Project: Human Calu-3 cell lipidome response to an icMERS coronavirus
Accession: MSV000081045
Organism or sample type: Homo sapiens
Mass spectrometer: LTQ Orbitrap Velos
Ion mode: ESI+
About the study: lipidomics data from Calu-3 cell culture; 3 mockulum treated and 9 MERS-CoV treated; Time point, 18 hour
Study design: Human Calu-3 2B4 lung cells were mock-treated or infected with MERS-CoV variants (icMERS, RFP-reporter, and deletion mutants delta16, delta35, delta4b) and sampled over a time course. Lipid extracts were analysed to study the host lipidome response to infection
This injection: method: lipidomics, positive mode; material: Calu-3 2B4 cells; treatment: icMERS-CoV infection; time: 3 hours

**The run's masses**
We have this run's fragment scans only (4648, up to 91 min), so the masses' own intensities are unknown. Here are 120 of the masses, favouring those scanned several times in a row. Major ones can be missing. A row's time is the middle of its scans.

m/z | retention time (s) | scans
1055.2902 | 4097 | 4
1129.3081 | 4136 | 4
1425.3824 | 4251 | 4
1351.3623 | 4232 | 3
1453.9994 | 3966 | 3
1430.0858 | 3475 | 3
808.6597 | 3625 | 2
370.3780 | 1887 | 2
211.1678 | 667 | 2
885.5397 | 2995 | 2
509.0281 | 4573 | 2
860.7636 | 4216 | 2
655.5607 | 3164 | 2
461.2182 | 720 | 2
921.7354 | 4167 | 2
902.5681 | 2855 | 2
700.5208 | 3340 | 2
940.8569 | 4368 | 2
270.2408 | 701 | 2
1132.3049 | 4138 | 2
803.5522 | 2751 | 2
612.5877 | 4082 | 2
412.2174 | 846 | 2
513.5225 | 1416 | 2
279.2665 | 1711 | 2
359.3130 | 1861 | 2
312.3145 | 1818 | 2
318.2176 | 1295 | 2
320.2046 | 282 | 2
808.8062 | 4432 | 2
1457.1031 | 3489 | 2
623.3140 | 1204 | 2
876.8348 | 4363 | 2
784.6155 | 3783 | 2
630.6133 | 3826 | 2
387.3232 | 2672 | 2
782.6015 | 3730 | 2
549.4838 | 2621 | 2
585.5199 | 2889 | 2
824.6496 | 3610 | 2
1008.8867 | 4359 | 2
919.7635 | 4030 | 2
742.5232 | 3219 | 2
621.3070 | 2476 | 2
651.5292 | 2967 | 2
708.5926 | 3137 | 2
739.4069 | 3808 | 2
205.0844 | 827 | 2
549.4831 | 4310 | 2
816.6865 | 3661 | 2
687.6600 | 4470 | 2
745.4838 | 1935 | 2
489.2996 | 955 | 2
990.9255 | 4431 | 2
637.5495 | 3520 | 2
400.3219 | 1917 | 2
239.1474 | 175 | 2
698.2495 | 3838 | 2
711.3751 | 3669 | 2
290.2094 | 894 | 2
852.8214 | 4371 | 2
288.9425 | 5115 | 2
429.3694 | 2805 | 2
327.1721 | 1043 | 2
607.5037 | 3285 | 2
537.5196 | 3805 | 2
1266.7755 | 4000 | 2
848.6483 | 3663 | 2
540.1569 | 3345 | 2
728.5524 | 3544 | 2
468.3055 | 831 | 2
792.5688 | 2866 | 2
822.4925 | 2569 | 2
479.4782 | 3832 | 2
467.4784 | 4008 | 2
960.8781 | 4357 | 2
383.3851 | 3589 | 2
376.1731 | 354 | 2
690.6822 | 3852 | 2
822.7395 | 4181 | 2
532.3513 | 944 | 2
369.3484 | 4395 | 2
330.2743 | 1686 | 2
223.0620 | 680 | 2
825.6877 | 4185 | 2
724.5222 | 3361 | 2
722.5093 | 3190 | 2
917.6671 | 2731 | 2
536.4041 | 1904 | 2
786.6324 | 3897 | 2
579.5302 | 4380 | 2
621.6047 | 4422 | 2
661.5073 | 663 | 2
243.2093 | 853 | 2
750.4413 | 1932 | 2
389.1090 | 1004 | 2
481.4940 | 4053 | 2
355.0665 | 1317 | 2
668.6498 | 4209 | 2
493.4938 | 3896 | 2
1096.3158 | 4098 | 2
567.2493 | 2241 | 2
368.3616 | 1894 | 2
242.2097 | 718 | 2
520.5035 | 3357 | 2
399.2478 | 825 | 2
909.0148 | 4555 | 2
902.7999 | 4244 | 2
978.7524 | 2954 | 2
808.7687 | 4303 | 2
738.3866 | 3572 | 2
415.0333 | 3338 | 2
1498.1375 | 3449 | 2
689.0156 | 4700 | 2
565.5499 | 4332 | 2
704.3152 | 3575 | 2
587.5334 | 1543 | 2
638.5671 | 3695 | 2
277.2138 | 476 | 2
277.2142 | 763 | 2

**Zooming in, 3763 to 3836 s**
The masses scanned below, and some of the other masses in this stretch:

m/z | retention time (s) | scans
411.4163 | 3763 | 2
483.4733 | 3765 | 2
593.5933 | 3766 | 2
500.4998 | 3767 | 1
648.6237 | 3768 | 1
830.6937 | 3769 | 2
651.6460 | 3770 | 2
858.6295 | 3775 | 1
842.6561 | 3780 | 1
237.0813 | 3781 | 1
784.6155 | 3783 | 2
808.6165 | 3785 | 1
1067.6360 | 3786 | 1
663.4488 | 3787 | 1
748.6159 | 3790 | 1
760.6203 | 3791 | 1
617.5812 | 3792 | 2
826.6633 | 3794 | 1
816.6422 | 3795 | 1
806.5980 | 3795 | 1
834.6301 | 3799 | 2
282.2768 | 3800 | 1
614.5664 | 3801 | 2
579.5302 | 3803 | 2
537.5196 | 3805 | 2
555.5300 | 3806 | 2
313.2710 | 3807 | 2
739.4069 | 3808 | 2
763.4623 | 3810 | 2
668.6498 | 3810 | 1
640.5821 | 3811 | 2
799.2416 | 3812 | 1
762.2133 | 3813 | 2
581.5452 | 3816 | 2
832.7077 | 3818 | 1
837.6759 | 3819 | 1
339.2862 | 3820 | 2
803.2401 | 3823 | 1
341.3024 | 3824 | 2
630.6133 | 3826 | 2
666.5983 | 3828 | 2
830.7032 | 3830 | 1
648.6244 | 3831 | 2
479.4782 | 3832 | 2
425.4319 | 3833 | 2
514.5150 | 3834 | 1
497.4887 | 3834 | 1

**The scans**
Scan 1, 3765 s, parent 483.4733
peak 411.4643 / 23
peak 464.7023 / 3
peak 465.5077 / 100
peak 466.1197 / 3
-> Best ion formula, uncertain: C31H63O3+. This scan alone may not settle the call. Much of the strong signal is not assigned to this ion.

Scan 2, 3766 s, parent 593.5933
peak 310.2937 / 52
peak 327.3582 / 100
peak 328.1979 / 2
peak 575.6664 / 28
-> Best ion formula, uncertain: C38H77N2O2+. This scan alone may not settle the call. Much of the strong signal is not assigned to this ion.

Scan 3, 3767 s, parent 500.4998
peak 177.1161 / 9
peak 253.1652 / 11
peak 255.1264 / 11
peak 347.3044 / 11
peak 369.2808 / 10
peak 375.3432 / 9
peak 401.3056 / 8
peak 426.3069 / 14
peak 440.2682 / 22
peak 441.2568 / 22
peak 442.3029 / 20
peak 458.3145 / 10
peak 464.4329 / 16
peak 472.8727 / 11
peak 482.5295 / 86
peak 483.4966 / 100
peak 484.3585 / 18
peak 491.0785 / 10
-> Best ion formula, uncertain: C31H66NO3+.

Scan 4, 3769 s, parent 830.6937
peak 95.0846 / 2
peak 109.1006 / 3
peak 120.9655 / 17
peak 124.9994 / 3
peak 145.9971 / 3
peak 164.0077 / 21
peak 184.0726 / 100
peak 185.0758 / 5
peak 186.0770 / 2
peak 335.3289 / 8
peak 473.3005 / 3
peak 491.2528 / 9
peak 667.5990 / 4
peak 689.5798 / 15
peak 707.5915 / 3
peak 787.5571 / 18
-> ether phosphatidylcholine; PC O-40:1; C48H96NO7P; [M+H]+. Only the total of carbons and double bonds is known.
Peak formulas, by exact mass:
- 184.0726: C5H15NO4P+
- 335.3289: C23H43O+
- 667.5990: C45H79O3+
- 689.5798: C40H82O6P+

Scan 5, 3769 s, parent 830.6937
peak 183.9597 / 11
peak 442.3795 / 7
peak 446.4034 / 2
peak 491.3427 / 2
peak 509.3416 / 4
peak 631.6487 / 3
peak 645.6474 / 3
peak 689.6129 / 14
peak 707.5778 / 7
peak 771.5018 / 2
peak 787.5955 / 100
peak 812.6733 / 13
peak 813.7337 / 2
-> The ion is C48H97NO7P+. This scan alone may not settle the call. Much of the strong signal is not assigned to this ion.

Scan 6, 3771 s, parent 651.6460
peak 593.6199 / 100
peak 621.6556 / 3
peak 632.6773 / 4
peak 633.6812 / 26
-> Likely inorganic or metal-containing ion. Estimated probability 0.80.

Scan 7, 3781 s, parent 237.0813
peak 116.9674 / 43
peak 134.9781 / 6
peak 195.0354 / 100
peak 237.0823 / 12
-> Likely inorganic or metal-containing ion. Estimated probability 0.93.

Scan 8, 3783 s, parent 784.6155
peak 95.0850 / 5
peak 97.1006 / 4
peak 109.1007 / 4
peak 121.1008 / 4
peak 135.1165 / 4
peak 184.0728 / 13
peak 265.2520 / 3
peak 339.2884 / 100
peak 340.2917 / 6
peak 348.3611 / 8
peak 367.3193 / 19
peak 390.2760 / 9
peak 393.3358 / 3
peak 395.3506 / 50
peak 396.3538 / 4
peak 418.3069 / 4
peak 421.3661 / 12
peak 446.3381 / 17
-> [M+H]+ of PE O-40:3, C45H86NO7P. Estimated probability 0.99.
Peak formulas, by exact mass:
- 95.0850: C7H11+
- 135.1165: C10H15+
- 184.0728: C5H15NO4P+
- 339.2884: C21H39O3+
- 348.3611: C24H46N+
- 367.3193: C23H43O3+
- 390.2760: C20H41NO4P+
- 395.3506: C25H47O3+
- 421.3661: C27H49O3+
- 446.3381: C24H49NO4P+

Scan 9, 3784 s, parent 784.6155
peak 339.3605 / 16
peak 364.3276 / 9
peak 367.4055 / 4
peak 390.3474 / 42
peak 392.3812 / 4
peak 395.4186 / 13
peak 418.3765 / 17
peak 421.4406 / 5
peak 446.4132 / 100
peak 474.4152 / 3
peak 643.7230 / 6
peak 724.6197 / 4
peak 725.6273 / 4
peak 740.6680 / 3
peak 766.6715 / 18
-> Best ion formula, uncertain: C45H87NO7P+. This scan alone may not settle the call.

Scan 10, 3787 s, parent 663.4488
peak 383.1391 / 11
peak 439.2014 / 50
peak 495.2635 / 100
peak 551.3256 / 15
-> [M+H]+ of C42H63O4P; probably Tris(2,4-di-tert-butylphenyl)phosphate, CC(C)(C)c1ccc(OP(=O)(Oc2ccc(C(C)(C)C)cc2C(C)(C)C)Oc2ccc(C(C)(C)C)cc2C(C)(C)C)c(C(C)(C)C)c1 or a near isomer. Estimated probability 0.83. Class: Organic phosphoric acids and derivatives.
Peak formulas, by exact mass:
- 383.1391: C22H24O4P+
- 439.2014: C26H32O4P+
- 495.2635: C30H40O4P+
- 551.3256: C34H48O4P+
Structure candidates for C42H63O4P [M+H]+, most likely first:
- Tris(2,4-di-tert-butylphenyl)phosphate, CC(C)(C)c1ccc(OP(=O)(Oc2ccc(C(C)(C)C)cc2C(C)(C)C)Oc2ccc(C(C)(C)C)cc2C(C)(C)C)c(C(C)(C)C)c1 43%
- tris(3,5-ditert-butylphenyl) phosphate, CC(C)(C)c1cc(OP(=O)(Oc2cc(C(C)(C)C)cc(C(C)(C)C)c2)Oc2cc(C(C)(C)C)cc(C(C)(C)C)c2)cc(C(C)(C)C)c1 3%
- something else 54%

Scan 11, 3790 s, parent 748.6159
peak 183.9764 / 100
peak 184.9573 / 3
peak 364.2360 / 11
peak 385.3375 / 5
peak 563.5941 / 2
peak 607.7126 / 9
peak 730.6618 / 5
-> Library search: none. Ranked ion formulas (unconfirmed): C42H87NO7P+ 0.22.

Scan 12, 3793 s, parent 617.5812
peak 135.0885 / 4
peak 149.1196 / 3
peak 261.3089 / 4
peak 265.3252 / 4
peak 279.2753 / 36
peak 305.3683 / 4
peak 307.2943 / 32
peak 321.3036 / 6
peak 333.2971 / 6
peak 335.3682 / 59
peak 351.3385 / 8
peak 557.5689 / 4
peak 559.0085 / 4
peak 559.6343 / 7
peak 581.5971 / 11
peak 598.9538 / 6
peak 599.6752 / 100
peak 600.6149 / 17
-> Best ion formula, uncertain: C41H77O3+. This scan alone may not settle the call.

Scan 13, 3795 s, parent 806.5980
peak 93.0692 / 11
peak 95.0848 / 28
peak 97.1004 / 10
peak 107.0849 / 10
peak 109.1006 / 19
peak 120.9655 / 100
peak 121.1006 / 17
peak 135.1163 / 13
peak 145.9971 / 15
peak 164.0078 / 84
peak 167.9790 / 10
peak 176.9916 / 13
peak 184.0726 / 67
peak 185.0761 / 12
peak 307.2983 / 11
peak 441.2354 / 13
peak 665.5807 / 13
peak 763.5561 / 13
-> Best ion formula, uncertain: C45H86NNaO7P+. Estimated probability 0.65. Class: Glycerophospholipids.
Peak formulas, by exact mass:
- 93.0692: C7H9+
- 95.0848: C7H11+
- 97.1004: C7H13+
- 107.0849: C8H11+
- 109.1006: C8H13+
- 121.1006: C9H13+
- 135.1163: C10H15+
- 145.9971: C2H6NNaO3P+
- 164.0078: C2H8NNaO4P+
- 176.9916: C3H7NaO5P+
- 307.2983: C21H39O+
- 441.2354: C21H39NaO6P+
- 665.5807: C43H78NaO3+
- 763.5561: C43H81NaO7P+

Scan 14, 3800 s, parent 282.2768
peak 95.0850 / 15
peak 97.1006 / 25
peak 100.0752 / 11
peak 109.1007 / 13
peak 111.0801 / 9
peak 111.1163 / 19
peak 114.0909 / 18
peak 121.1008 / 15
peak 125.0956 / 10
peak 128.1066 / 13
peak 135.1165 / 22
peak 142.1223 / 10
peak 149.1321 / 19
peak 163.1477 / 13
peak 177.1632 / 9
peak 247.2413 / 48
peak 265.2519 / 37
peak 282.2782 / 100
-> [M+H]+ of FA 18:1 amide, C18H35NO; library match, given at the level the spectrum supports. (fatty acid amide).
Peak formulas, by exact mass:
- 95.0850: C7H11+
- 97.1006: C7H13+
- 100.0752: C5H10NO+
- 109.1007: C8H13+
- 111.0801: C7H11O+
- 111.1163: C8H15+
- 114.0909: C6H12NO+
- 121.1008: C9H13+
- 125.0956: C8H13O+
- 128.1066: C7H14NO+
- 135.1165: C10H15+
- 142.1223: C8H16NO+
- 149.1321: C11H17+
- 247.2413: C18H31+
- 265.2519: C18H33O+
- 282.2782: C18H36NO+ precursor

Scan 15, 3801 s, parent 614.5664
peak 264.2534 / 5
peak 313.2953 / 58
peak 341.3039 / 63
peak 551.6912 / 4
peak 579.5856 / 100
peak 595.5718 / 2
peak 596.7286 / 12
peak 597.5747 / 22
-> The ion is C37H76NO5+.

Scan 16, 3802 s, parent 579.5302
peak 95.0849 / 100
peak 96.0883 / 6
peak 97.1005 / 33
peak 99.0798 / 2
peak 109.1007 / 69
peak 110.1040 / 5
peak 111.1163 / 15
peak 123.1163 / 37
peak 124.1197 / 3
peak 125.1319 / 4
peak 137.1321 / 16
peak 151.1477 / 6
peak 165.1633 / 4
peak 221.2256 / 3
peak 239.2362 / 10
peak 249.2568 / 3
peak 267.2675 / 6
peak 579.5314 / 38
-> Best ion formula, uncertain: C37H71O4+.
Peak formulas, by exact mass:
- 95.0849: C7H11+
- 97.1005: C7H13+
- 109.1007: C8H13+
- 111.1163: C8H15+
- 123.1163: C9H15+
- 137.1321: C10H17+
- 151.1477: C11H19+
- 239.2362: C16H31O+
- 267.2675: C18H35O+
- 579.5314: C37H71O4+ precursor

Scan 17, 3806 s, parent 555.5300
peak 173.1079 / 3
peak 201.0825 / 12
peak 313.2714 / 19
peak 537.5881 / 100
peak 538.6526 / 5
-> Best ion formula, uncertain: C35H71O4+. This scan alone may not settle the call. Much of the strong signal is not assigned to this ion.

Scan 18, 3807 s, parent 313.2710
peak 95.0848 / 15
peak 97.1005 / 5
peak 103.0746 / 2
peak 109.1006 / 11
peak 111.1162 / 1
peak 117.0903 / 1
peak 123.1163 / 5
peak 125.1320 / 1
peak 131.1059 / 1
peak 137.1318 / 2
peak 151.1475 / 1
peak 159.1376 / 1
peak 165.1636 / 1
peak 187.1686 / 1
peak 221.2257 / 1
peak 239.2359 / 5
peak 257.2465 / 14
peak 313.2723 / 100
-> The ion is C19H37O3+. Estimated probability 1.00. Class: Glycerolipids.
Peak formulas, by exact mass:
- 95.0848: C7H11+
- 97.1005: C7H13+
- 103.0746: C5H11O2+
- 109.1006: C8H13+
- 111.1162: C8H15+
- 117.0903: C6H13O2+
- 123.1163: C9H15+
- 125.1320: C9H17+
- 131.1059: C7H15O2+
- 137.1318: C10H17+
- 151.1475: C11H19+
- 159.1376: C9H19O2+
- 165.1636: C12H21+
- 187.1686: C11H23O2+
- 221.2257: C16H29+
- 239.2359: C16H31O+
- 257.2465: C16H33O2+
- 313.2723: C19H37O3+ precursor

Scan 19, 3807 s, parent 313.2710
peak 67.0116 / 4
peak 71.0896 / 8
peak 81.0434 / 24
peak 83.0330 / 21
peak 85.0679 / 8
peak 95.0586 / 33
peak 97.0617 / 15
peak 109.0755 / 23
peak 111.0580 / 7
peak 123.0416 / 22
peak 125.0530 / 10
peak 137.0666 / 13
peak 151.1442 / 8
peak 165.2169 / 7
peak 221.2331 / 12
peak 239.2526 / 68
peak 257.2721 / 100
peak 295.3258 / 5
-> Best ion formula, uncertain: C19H37O3+. This scan alone may not settle the call. Much of the strong signal is not assigned to this ion.

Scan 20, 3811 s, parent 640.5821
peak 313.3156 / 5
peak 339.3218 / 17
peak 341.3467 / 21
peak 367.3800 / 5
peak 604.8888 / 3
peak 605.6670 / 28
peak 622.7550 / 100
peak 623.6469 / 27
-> Best ion formula, uncertain: C39H78NO5+. This scan alone may not settle the call. Much of the strong signal is not assigned to this ion.

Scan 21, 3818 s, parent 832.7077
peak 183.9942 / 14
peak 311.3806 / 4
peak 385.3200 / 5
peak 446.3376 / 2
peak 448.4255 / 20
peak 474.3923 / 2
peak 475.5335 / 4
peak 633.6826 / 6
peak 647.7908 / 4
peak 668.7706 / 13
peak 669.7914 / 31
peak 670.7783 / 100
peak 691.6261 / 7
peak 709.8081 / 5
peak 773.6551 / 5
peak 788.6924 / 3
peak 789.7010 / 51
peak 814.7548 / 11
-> Best ion formula, uncertain: C48H96NO9+. The selected precursor is its M+2 isotope peak.

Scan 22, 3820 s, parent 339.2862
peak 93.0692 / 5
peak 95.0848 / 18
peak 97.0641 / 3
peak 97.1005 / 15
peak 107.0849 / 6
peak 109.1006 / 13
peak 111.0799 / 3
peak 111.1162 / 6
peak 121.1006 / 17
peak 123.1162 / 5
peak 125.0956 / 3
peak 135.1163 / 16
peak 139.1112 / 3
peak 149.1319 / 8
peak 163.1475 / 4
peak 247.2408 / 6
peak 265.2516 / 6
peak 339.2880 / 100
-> Likely formula C21H40O4 ([M+H-H2O]+, ion C21H39O3+). Estimated probability 0.84.
Peak formulas, by exact mass:
- 93.0692: C7H9+
- 95.0848: C7H11+
- 97.0641: C6H9O+
- 97.1005: C7H13+
- 107.0849: C8H11+
- 109.1006: C8H13+
- 111.0799: C7H11O+
- 111.1162: C8H15+
- 121.1006: C9H13+
- 123.1162: C9H15+
- 125.0956: C8H13O+
- 135.1163: C10H15+
- 139.1112: C9H15O+
- 149.1319: C11H17+
- 163.1475: C12H19+
- 247.2408: C18H31+
- 265.2516: C18H33O+
- 339.2880: C21H39O3+ precursor

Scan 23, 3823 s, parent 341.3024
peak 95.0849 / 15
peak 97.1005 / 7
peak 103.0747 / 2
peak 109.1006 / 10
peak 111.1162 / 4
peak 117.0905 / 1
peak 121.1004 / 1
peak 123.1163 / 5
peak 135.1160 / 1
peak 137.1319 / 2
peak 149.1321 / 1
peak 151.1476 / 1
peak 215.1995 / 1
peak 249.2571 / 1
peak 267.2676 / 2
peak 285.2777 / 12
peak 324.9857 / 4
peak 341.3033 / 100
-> The ion is C21H41O3+. Estimated probability 1.00. Class: Glycerolipids.
Peak formulas, by exact mass:
- 95.0849: C7H11+
- 97.1005: C7H13+
- 103.0747: C5H11O2+
- 109.1006: C8H13+
- 111.1162: C8H15+
- 117.0905: C6H13O2+
- 121.1004: C9H13+
- 123.1163: C9H15+
- 135.1160: C10H15+
- 137.1319: C10H17+
- 149.1321: C11H17+
- 151.1476: C11H19+
- 215.1995: C13H27O2+
- 249.2571: C18H33+
- 267.2676: C18H35O+
- 285.2777: C18H37O2+
- 341.3033: C21H41O3+ precursor

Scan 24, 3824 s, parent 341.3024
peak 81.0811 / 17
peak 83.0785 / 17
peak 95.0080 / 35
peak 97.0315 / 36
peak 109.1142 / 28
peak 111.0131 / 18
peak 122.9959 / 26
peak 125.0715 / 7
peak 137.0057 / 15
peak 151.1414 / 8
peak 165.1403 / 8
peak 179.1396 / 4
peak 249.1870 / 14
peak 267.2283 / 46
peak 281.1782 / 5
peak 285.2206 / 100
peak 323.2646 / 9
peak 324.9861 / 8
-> The ion is C21H41O3+. This scan alone may not settle the call. Much of the strong signal is not assigned to this ion.

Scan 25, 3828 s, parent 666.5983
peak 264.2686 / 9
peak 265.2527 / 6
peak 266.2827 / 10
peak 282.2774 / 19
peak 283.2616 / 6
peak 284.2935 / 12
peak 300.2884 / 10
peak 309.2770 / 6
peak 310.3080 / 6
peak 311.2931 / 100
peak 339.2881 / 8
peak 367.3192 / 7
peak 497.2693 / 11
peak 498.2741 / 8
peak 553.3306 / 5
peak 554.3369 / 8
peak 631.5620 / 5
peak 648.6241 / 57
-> Likely formula C41H76O5 ([M+NH4]+, ion C41H80NO5+). Estimated probability 0.97.
Peak formulas, by exact mass:
- 264.2686: C18H34N+
- 265.2527: C18H33O+
- 266.2827: C18H36N+
- 282.2774: C18H36NO+
- 283.2616: C18H35O2+
- 284.2935: C18H38NO+
- 300.2884: C18H38NO2+
- 309.2770: C20H37O2+
- 310.3080: C20H40NO+
- 311.2931: C20H39O2+
- 339.2881: C21H39O3+
- 367.3192: C23H43O3+
- 631.5620: C41H75O4+

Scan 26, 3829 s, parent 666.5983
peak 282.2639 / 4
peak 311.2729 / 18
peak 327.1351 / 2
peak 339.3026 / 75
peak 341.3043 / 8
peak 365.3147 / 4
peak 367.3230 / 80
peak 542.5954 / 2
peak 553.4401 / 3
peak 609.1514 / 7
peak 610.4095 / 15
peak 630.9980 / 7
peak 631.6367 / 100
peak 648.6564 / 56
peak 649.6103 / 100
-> Best ion formula, uncertain: C41H80NO5+. Much of the strong signal is not assigned to this ion.

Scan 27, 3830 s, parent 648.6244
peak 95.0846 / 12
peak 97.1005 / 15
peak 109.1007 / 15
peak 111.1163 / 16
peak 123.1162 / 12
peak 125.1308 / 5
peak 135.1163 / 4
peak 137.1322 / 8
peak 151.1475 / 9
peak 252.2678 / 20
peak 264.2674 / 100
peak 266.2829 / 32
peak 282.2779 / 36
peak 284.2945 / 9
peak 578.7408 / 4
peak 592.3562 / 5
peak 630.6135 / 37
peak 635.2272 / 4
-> Level 3: Cer 18:1;O2/24:1 | C42H81NO3 | [M+H]+. Double-bond positions are not determined.
Peak formulas, by exact mass:
- 95.0846: C7H11+
- 97.1005: C7H13+
- 109.1007: C8H13+
- 111.1163: C8H15+
- 123.1162: C9H15+
- 137.1322: C10H17+
- 151.1475: C11H19+
- 252.2678: C17H34N+
- 264.2674: C18H34N+
- 266.2829: C18H36N+
- 282.2779: C18H36NO+
- 284.2945: C18H38NO+
- 630.6135: C42H80NO2+

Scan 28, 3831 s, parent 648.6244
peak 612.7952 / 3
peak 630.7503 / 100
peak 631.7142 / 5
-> Best ion formula, uncertain: C42H82NO3+. This ion alone may not settle the call. Much of the strong signal is not assigned to this ion.

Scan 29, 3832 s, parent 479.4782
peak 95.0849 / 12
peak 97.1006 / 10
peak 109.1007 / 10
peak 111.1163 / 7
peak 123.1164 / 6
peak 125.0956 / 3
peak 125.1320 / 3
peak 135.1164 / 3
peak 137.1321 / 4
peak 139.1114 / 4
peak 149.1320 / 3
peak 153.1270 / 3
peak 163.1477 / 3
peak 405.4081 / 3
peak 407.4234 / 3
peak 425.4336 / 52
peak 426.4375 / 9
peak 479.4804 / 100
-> Best ion formula, uncertain: C32H63O2+. Estimated probability 0.58.
Peak formulas, by exact mass:
- 95.0849: C7H11+
- 97.1006: C7H13+
- 109.1007: C8H13+
- 111.1163: C8H15+
- 123.1164: C9H15+
- 125.0956: C8H13O+
- 125.1320: C9H17+
- 135.1164: C10H15+
- 137.1321: C10H17+
- 139.1114: C9H15O+
- 149.1320: C11H17+
- 153.1270: C10H17O+
- 163.1477: C12H19+
- 405.4081: C28H53O+
- 407.4234: C28H55O+
- 425.4336: C28H57O2+
- 479.4804: C32H63O2+ precursor

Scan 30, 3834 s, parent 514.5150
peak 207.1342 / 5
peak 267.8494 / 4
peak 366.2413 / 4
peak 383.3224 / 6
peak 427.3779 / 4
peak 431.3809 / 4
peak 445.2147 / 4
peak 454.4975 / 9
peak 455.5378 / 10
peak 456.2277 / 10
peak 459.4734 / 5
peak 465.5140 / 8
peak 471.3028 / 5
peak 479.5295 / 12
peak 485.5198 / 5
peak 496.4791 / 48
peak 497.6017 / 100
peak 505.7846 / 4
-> Best ion formula, uncertain: C32H68NO3+. This scan alone may not settle the call. Much of the strong signal is not assigned to this ion.

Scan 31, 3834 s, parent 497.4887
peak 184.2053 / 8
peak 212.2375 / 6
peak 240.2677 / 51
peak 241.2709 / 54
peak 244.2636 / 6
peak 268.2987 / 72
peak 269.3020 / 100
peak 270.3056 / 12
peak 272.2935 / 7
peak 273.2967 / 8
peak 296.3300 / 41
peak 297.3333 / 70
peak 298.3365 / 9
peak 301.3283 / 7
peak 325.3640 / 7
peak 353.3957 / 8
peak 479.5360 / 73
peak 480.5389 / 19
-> Best ion formula, uncertain: C32H65O3+. This scan alone may not settle the call.

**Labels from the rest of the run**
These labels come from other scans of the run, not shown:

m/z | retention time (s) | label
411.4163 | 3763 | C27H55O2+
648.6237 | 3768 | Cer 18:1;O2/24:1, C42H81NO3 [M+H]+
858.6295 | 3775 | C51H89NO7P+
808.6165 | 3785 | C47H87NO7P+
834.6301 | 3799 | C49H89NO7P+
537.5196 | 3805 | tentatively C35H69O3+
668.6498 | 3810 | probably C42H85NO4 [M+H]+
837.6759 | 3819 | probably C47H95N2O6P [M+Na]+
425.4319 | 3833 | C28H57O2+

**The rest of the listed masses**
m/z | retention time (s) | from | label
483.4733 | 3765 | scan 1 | tentatively C31H63O3+ (the spectrum may be mixed)
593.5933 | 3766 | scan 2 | tentatively C38H77N2O2+ (the spectrum may be mixed)
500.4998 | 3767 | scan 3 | tentatively C31H66NO3+
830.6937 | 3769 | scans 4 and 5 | PC O-40:1, C48H96NO7P [M+H]+
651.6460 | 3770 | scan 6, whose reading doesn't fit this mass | unassigned
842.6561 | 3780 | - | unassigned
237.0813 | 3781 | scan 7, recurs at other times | probably an inorganic or metal-containing ion (perhaps background, or a peak's tail)
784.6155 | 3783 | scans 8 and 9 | PE O-40:3, C45H86NO7P [M+H]+
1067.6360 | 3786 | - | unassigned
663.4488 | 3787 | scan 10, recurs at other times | likely Tris(2,4-di-tert-butylphenyl)phosphate or an isomer, C42H63O4P [M+H]+, usually a lab contaminant (perhaps background, or a peak's tail)
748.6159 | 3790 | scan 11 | unassigned
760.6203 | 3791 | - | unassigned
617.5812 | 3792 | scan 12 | tentatively C41H77O3+
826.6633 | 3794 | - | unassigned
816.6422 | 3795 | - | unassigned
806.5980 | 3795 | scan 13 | tentatively C45H86NNaO7P+
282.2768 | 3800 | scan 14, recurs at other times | putatively FA 18:1 amide, C18H35NO [M+H]+, usually a lab contaminant (perhaps background, or a peak's tail)
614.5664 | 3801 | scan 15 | probably C37H76NO5+
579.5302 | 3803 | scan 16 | tentatively C37H71O4+
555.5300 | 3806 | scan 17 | tentatively C35H71O4+ (the spectrum may be mixed)
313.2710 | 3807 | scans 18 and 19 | C19H37O3+
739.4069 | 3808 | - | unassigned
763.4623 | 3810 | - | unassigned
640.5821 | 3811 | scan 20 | tentatively C39H78NO5+ (the spectrum may be mixed)
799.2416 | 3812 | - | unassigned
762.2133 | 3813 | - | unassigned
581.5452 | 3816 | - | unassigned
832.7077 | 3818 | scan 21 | perhaps an isotope peak of C48H96NO9+
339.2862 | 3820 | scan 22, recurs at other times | probably C21H40O4 [M+H-H2O]+ (perhaps background, or a peak's tail)
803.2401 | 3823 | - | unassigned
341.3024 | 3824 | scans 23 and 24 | C21H41O3+
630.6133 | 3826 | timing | probably [M+H-H2O]+ of the molecule that gives 648.6244 (Cer 18:1;O2/24:1)
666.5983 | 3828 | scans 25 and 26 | probably C41H76O5 [M+NH4]+
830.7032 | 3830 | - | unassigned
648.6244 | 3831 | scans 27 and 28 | Cer 18:1;O2/24:1, C42H81NO3 [M+H]+
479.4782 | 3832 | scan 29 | tentatively C32H63O2+
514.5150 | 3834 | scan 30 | tentatively C32H68NO3+ (the spectrum may be mixed)
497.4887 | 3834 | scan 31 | tentatively C32H65O3+

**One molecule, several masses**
- At 3831 s, 2 masses probably come from one molecule, Cer 18:1;O2/24:1 (C42H81NO3): 648.6244 [M+H]+ and 630.6133 [M+H-H2O]+.